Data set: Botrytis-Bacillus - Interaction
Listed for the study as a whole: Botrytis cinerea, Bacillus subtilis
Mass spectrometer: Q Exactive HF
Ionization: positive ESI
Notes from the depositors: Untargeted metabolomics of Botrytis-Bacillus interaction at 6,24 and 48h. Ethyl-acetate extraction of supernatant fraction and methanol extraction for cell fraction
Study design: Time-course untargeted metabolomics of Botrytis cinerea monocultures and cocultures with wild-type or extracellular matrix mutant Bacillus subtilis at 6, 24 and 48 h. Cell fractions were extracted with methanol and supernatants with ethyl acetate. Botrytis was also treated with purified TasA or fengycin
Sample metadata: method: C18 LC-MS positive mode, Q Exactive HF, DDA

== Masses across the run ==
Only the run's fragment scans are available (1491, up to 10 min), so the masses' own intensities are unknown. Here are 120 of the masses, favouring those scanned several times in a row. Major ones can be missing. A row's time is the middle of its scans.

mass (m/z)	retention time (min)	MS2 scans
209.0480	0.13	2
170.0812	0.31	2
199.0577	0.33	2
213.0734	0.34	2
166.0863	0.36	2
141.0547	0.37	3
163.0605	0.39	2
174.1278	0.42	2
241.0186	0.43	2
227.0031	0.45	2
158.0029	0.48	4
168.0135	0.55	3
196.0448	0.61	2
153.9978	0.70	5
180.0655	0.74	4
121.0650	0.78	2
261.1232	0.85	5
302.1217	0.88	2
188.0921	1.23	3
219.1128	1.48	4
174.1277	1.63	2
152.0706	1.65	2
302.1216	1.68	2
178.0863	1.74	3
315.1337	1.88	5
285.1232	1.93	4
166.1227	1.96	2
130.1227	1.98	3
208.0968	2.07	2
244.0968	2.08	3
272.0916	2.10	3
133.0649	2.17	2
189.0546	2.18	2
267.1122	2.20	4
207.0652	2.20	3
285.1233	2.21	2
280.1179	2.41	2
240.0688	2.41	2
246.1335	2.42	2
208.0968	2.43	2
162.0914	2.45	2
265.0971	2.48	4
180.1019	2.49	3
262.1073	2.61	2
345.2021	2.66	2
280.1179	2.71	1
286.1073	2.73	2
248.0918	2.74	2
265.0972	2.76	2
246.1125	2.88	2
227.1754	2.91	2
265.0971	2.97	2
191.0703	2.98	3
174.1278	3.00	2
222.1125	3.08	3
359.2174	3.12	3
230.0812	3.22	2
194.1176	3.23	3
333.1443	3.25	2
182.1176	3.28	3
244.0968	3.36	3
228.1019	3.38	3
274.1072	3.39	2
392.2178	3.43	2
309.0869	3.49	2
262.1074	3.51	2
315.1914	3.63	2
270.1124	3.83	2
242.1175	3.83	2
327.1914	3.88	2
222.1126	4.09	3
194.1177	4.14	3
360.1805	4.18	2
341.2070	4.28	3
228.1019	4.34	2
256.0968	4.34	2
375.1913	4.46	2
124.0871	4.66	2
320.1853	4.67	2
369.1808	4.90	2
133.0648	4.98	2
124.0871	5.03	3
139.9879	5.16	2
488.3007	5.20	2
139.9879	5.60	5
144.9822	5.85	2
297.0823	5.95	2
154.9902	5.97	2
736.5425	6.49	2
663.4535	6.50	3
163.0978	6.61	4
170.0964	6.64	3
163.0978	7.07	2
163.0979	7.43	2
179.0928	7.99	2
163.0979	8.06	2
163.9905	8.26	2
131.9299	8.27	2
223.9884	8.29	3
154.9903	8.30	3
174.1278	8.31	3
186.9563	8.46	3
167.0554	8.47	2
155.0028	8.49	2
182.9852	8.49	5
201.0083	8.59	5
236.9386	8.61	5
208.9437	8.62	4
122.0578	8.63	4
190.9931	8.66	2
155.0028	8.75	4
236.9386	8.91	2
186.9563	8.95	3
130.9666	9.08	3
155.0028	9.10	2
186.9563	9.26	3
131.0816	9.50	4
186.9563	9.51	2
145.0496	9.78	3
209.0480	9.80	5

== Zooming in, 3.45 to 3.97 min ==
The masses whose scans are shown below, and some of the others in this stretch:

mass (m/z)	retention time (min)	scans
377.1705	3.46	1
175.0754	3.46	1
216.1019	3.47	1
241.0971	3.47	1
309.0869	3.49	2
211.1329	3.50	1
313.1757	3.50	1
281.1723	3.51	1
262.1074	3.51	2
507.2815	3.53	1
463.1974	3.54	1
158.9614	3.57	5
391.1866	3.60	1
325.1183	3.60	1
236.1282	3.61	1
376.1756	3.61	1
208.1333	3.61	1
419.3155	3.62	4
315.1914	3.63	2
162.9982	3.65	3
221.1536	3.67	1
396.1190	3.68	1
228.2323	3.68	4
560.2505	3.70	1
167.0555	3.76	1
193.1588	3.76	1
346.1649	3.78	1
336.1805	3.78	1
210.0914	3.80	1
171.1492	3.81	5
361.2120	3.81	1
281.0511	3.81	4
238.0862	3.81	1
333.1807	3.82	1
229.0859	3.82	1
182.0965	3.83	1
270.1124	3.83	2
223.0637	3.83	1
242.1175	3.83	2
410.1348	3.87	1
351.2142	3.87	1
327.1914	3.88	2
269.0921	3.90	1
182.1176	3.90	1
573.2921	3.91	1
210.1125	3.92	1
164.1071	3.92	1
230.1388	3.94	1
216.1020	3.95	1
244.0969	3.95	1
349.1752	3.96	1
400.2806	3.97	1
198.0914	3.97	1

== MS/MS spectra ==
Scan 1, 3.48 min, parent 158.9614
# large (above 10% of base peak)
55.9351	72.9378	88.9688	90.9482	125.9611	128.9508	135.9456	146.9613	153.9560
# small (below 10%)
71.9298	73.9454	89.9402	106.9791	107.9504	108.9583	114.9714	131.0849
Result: Reads as salt cluster ion.

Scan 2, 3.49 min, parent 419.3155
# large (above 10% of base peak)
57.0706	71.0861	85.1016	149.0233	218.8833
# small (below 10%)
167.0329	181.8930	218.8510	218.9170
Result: Likely formula C26H42O4 ([M+H]+, ion C26H43O4+). Class: Benzene and substituted derivatives.
Peak assignments:
  57.0706 C4H9+
  71.0861 C5H11+
  85.1016 C6H13+
  149.0233 C8H5O3+

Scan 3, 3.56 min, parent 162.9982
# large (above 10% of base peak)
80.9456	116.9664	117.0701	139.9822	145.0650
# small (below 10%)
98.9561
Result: Reads as inorganic or metal-containing ion.

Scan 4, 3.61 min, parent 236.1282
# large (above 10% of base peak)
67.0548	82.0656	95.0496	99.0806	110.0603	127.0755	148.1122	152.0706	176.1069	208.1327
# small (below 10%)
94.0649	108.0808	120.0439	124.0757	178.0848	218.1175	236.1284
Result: Likely formula C13H17NO3 ([M+H]+, ion C13H18NO3+).
Peak assignments:
  67.0548 C5H7+ (loss of C8H11NO3)
  82.0656 C5H8N+ (loss of C8H10O3)
  95.0496 C6H7O+ (loss of C7H11NO2)
  99.0806 C6H11O+ (loss of C7H7NO2)
  110.0603 C6H8NO+ (loss of C7H10O2)
  124.0757 C7H10NO+ (loss of C6H8O2)
  127.0755 C7H11O2+ (loss of C6H7NO)
  148.1122 C10H14N+ (loss of C3H4O3)
  152.0706 C8H10NO2+ (loss of C5H8O)
  176.1069 C11H14NO+ (loss of C2H4O2)
  208.1327 C12H18NO2+ (loss of CO)
  236.1284 C13H18NO3+ precursor

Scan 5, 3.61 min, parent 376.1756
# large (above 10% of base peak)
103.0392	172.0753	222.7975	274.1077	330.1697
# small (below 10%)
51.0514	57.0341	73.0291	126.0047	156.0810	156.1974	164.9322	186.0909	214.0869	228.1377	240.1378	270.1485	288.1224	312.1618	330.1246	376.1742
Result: Likely formula C20H25NO6 ([M+H]+, ion C20H26NO6+).
Peak assignments:
  57.0341 C3H5O+
  73.0291 C3H5O2+
  103.0392 C4H7O3+
  172.0753 C11H10NO+
  214.0869 C13H12NO2+ (loss of C7H14O4)
  228.1377 C15H18NO+ (loss of C5H8O5)
  270.1485 C17H20NO2+ (loss of C3H6O4)
  274.1077 C15H16NO4+ (loss of C5H10O2)
  330.1697 C19H24NO4+ (loss of CH2O2)
  376.1742 C20H26NO6+ precursor

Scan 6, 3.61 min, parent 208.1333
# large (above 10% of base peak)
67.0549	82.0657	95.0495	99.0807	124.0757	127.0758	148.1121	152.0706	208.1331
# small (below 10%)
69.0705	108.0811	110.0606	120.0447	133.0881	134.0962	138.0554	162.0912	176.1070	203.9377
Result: Composition C12H18NO2+; not identified further.
Peak assignments:
  67.0549 C5H7+ (loss of C7H11NO2)
  69.0705 C5H9+ (loss of C7H9NO2)
  82.0657 C5H8N+ (loss of C7H10O2)
  95.0495 C6H7O+ (loss of C6H11NO)
  99.0807 C6H11O+ (loss of C6H7NO)
  108.0811 C7H10N+ (loss of C5H8O2)
  124.0757 C7H10NO+ (loss of C5H8O)
  127.0758 C7H11O2+ (loss of C5H7N)
  134.0962 C9H12N+ (loss of C3H6O2)
  138.0554 C7H8NO2+ (loss of C5H10)
  148.1121 C10H14N+ (loss of C2H4O2)
  152.0706 C8H10NO2+ (loss of C4H8)
  162.0912 C10H12NO+ (loss of C2H6O)
  176.1070 C11H14NO+ (loss of CH4O)
  208.1331 C12H18NO2+ precursor

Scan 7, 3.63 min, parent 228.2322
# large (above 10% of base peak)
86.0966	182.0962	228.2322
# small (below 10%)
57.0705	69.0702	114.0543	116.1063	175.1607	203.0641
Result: Likely formula C14H29NO ([M+H]+, ion C14H30NO+).

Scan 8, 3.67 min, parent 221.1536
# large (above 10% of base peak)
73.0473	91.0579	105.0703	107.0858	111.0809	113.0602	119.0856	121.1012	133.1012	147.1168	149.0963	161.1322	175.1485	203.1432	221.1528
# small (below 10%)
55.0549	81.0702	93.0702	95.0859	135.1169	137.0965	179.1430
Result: Likely formula C14H20O2 ([M+H]+, ion C14H21O2+).
Peak assignments:
  55.0549 C4H7+ (loss of C10H14O2)
  81.0702 C6H9+ (loss of C8H12O2)
  93.0702 C7H9+ (loss of C7H12O2)
  95.0859 C7H11+ (loss of C7H10O2)
  105.0703 C8H9+ (loss of C6H12O2)
  107.0858 C8H11+ (loss of C6H10O2)
  111.0809 C7H11O+ (loss of C7H10O)
  113.0602 C6H9O2+ (loss of C8H12)
  119.0856 C9H11+ (loss of C5H10O2)
  121.1012 C9H13+ (loss of C5H8O2)
  133.1012 C10H13+ (loss of C4H8O2)
  135.1169 C10H15+ (loss of C4H6O2)
  137.0965 C9H13O+ (loss of C5H8O)
  147.1168 C11H15+ (loss of C3H6O2)
  149.0963 C10H13O+ (loss of C4H8O)
  161.1322 C12H17+ (loss of C2H4O2)
  175.1485 C13H19+ (loss of CH2O2)
  179.1430 C12H19O+ (loss of C2H2O)
  203.1432 C14H19O+ (loss of H2O)
  221.1528 C14H21O2+ precursor

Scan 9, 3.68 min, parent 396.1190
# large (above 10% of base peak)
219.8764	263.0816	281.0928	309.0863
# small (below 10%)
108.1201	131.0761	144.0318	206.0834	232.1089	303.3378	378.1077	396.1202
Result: Likely formula C20H17N3O6 ([M+H]+, ion C20H18N3O6+).
Candidates for C20H17N3O6 [M+H]+, with the chance of each:
  O=C(NC(CO)C(=O)O)c1cc2c([nH]c3ccccc32)c(-c2ccc(CO)o2)n1 (in silico) 20%
  not listed 80%
Peak assignments:
  232.1089 C12H14N3O2+ (loss of C8H4O4)
  263.0816 C16H11N2O2+ (loss of C4H7NO4)
  281.0928 C16H13N2O3+ (loss of C4H5NO3)
  396.1202 C20H18N3O6+ precursor

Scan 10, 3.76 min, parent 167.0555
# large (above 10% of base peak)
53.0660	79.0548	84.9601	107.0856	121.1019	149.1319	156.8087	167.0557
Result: Best ion formula, uncertain: C5H11O6+. This ion alone may not settle the call.

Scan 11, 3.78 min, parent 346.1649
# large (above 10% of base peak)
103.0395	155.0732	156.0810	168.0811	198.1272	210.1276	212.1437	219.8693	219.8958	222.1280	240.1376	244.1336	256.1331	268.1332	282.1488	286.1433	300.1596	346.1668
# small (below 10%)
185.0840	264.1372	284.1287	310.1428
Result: Likely formula C19H23NO5 ([M+H]+, ion C19H24NO5+).
Peak assignments:
  103.0395 C4H7O3+
  155.0732 C11H9N+•
  156.0810 C11H10N+ (loss of C8H14O5)
  168.0811 C12H10N+ (loss of C7H14O5)
  198.1272 C14H16N+ (loss of C5H8O5)
  210.1276 C15H16N+ (loss of C4H8O5)
  212.1437 C15H18N+ (loss of C4H6O5)
  222.1280 C16H16N+ (loss of C3H8O5)
  244.1336 C15H18NO2+ (loss of C4H6O3)
  256.1331 C16H18NO2+ (loss of C3H6O3)
  268.1332 C17H18NO2+ (loss of C2H6O3)
  282.1488 C18H20NO2+ (loss of CH2O2 + H2O)
  284.1287 C17H18NO3+ (loss of C2H6O2)
  286.1433 C17H20NO3+ (loss of C2H4O2)
  300.1596 C18H22NO3+ (loss of CH2O2)
  346.1668 C19H24NO5+ precursor

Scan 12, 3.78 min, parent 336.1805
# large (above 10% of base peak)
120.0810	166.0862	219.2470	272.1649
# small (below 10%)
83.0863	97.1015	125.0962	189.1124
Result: Likely formula C18H25NO5 ([M+H]+, ion C18H26NO5+). Class: Carboxylic acids and derivatives.
Candidates for C18H25NO5 [M+H]+, with the chance of each:
  9-[[(1S)-1-carboxy-2-phenylethyl]amino]-9-oxononanoic acid, O=C(O)CCCCCCCC(=O)NC(Cc1ccccc1)C(=O)O (in silico) 21%
  not listed 79%
Peak assignments:
  97.1015 C7H13+
  120.0810 C8H10N+
  125.0962 C8H13O+
  166.0862 C9H12NO2+ (loss of C9H14O3)
  272.1649 C17H22NO2+ (loss of CH2O2 + H2O)

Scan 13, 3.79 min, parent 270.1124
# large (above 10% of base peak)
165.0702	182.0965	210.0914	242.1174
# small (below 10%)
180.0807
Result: Likely formula C16H15NO3 ([M+H]+, ion C16H16NO3+).
Peak assignments:
  165.0702 C13H9+ (loss of C3H7NO3)
  180.0807 C13H10N+ (loss of C3H6O3)
  182.0965 C13H12N+ (loss of C3H4O3)
  210.0914 C14H12NO+ (loss of C2H4O2)
  242.1174 C15H16NO2+ (loss of CO)

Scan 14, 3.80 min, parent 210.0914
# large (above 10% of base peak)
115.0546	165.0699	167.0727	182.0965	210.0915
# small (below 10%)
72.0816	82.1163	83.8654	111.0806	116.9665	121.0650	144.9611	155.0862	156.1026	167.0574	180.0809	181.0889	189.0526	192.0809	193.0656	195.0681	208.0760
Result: Composition C14H12NO+; not identified further.
Peak assignments:
  115.0546 C9H7+ (loss of C5H5NO)
  121.0650 C8H9O+ (loss of C6H3N)
  165.0699 C13H9+ (loss of CH3NO)
  167.0727 C12H9N+•
  180.0809 C13H10N+ (loss of CH2O)
  181.0889 C13H11N+•
  182.0965 C13H12N+ (loss of CO)
  192.0809 C14H10N+ (loss of H2O)
  193.0656 C14H9O+ (loss of NH3)
  210.0915 C14H12NO+ precursor

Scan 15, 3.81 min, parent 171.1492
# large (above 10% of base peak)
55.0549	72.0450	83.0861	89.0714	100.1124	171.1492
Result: Likely formula C9H18N2O ([M+H]+, ion C9H19N2O+).
Candidates for C9H18N2O [M+H]+, with the chance of each:
  3-Cyclohexyl-1,1-dimethylurea, CN(C)C(=O)NC1CCCCC1 28%
  not listed 72%
Peak assignments:
  55.0549 C4H7+ (loss of C5H12N2O)
  72.0450 C3H6NO+ (loss of C6H13N)
  83.0861 C6H11+ (loss of C3H8N2O)
  89.0714 C3H9N2O+ (loss of C6H10)
  100.1124 C6H14N+ (loss of C3H5NO)
  171.1492 C9H19N2O+ precursor

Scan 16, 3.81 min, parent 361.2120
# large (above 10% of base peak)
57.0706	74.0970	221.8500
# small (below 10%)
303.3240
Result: Best ion formula, uncertain: C20H29N2O4+.
Peak assignments:
  57.0706 C4H9+
  74.0970 C4H12N+

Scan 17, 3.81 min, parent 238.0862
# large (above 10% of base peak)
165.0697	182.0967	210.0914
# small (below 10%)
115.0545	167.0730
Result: Composition C15H12NO2+; not identified further.
Peak assignments:
  115.0545 C9H7+ (loss of C6H5NO2)
  165.0697 C13H9+ (loss of C2H3NO2)
  182.0967 C13H12N+ (loss of C2O2)
  210.0914 C14H12NO+ (loss of CO)

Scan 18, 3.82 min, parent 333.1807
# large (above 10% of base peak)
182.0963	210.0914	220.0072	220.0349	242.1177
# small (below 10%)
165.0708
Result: Best ion formula, uncertain: C18H25N2O4+.
Peak assignments:
  165.0708 C13H9+
  182.0963 C13H12N+ (loss of C5H13NO4)
  242.1177 C15H16NO2+ (loss of C3H9NO2)

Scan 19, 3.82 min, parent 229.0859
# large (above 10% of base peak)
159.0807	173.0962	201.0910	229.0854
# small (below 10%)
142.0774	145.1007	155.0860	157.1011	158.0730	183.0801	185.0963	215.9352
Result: Composition C14H13O3+; not identified further.
Peak assignments:
  145.1007 C11H13+ (loss of C3O3)
  155.0860 C12H11+ (loss of C2H2O3)
  157.1011 C12H13+ (loss of C2O3)
  159.0807 C11H11O+ (loss of C3H2O2)
  173.0962 C12H13O+ (loss of C2O2)
  183.0801 C13H11O+ (loss of CH2O2)
  185.0963 C13H13O+ (loss of CO2)
  201.0910 C13H13O2+ (loss of CO)
  229.0854 C14H13O3+ precursor

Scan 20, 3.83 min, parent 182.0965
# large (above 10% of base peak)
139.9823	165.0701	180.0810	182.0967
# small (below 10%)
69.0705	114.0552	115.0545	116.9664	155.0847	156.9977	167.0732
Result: Composition C13H12N+; not identified further.

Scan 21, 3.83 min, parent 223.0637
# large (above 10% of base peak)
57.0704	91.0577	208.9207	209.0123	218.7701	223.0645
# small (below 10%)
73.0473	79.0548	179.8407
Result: Reads as siloxane background ion. A better scan would help confirm this.

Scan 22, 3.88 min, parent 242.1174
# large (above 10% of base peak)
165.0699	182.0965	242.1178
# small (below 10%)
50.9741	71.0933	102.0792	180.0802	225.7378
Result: Likely formula C15H15NO2 ([M+H]+, ion C15H16NO2+).
Peak assignments:
  165.0699 C13H9+ (loss of C2H7NO2)
  180.0802 C13H10N+ (loss of C2H6O2)
  182.0965 C13H12N+ (loss of C2H4O2)
  242.1178 C15H16NO2+ precursor

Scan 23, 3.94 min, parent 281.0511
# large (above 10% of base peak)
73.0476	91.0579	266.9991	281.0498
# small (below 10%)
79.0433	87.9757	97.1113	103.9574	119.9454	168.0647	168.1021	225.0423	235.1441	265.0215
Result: Reads as siloxane background ion.

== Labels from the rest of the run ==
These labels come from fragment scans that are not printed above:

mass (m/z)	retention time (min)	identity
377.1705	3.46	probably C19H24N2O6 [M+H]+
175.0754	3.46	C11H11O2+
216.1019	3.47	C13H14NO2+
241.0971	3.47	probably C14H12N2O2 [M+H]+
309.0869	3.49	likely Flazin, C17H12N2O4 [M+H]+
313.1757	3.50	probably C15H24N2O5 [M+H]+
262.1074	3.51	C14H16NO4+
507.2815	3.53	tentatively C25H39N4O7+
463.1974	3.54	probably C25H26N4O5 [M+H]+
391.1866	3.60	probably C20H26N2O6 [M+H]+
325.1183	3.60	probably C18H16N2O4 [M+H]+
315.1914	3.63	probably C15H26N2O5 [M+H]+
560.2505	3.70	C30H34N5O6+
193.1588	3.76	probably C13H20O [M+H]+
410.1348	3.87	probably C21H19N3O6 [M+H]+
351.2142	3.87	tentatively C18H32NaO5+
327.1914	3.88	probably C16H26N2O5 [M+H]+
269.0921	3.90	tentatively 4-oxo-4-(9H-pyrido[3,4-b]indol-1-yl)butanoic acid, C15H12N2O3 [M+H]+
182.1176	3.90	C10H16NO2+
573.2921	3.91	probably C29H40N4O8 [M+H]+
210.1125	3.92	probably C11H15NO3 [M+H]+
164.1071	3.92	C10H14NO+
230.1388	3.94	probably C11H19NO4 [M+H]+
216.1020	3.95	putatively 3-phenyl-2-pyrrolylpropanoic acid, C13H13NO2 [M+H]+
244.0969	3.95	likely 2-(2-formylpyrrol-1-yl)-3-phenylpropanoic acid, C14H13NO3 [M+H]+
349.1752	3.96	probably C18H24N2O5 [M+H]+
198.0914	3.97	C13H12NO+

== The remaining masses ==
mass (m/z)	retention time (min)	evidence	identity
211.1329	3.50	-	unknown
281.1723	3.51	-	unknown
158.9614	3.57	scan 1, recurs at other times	probably a salt cluster ion (perhaps background, or a peak's tail)
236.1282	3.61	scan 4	probably C13H17NO3 [M+H]+
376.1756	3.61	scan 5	probably C20H25NO6 [M+H]+
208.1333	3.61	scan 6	C12H18NO2+
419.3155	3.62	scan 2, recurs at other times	probably C26H42O4 [M+H]+ (perhaps background, or a peak's tail)
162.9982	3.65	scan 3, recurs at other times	probably an inorganic or metal-containing ion (perhaps background, or a peak's tail)
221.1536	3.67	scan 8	probably C14H20O2 [M+H]+
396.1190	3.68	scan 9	probably C20H17N3O6 [M+H]+
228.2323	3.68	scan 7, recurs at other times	probably C14H29NO [M+H]+ (perhaps background, or a peak's tail)
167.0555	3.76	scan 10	tentatively C5H11O6+
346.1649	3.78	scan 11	probably C19H23NO5 [M+H]+
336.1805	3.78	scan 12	probably C18H25NO5 [M+H]+
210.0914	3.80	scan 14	C14H12NO+
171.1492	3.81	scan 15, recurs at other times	probably C9H18N2O [M+H]+ (perhaps background, or a peak's tail)
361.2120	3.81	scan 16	tentatively C20H29N2O4+
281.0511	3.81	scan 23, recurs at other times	probably a siloxane background ion (perhaps background, or a peak's tail)
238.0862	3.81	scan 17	C15H12NO2+
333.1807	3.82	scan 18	tentatively C18H25N2O4+
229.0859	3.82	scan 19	C14H13O3+
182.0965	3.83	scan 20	probably C13H12N+
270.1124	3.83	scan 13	probably C16H15NO3 [M+H]+
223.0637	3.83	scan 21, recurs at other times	probably a siloxane background ion (perhaps background, or a peak's tail)
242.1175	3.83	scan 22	probably C15H15NO2 [M+H]+
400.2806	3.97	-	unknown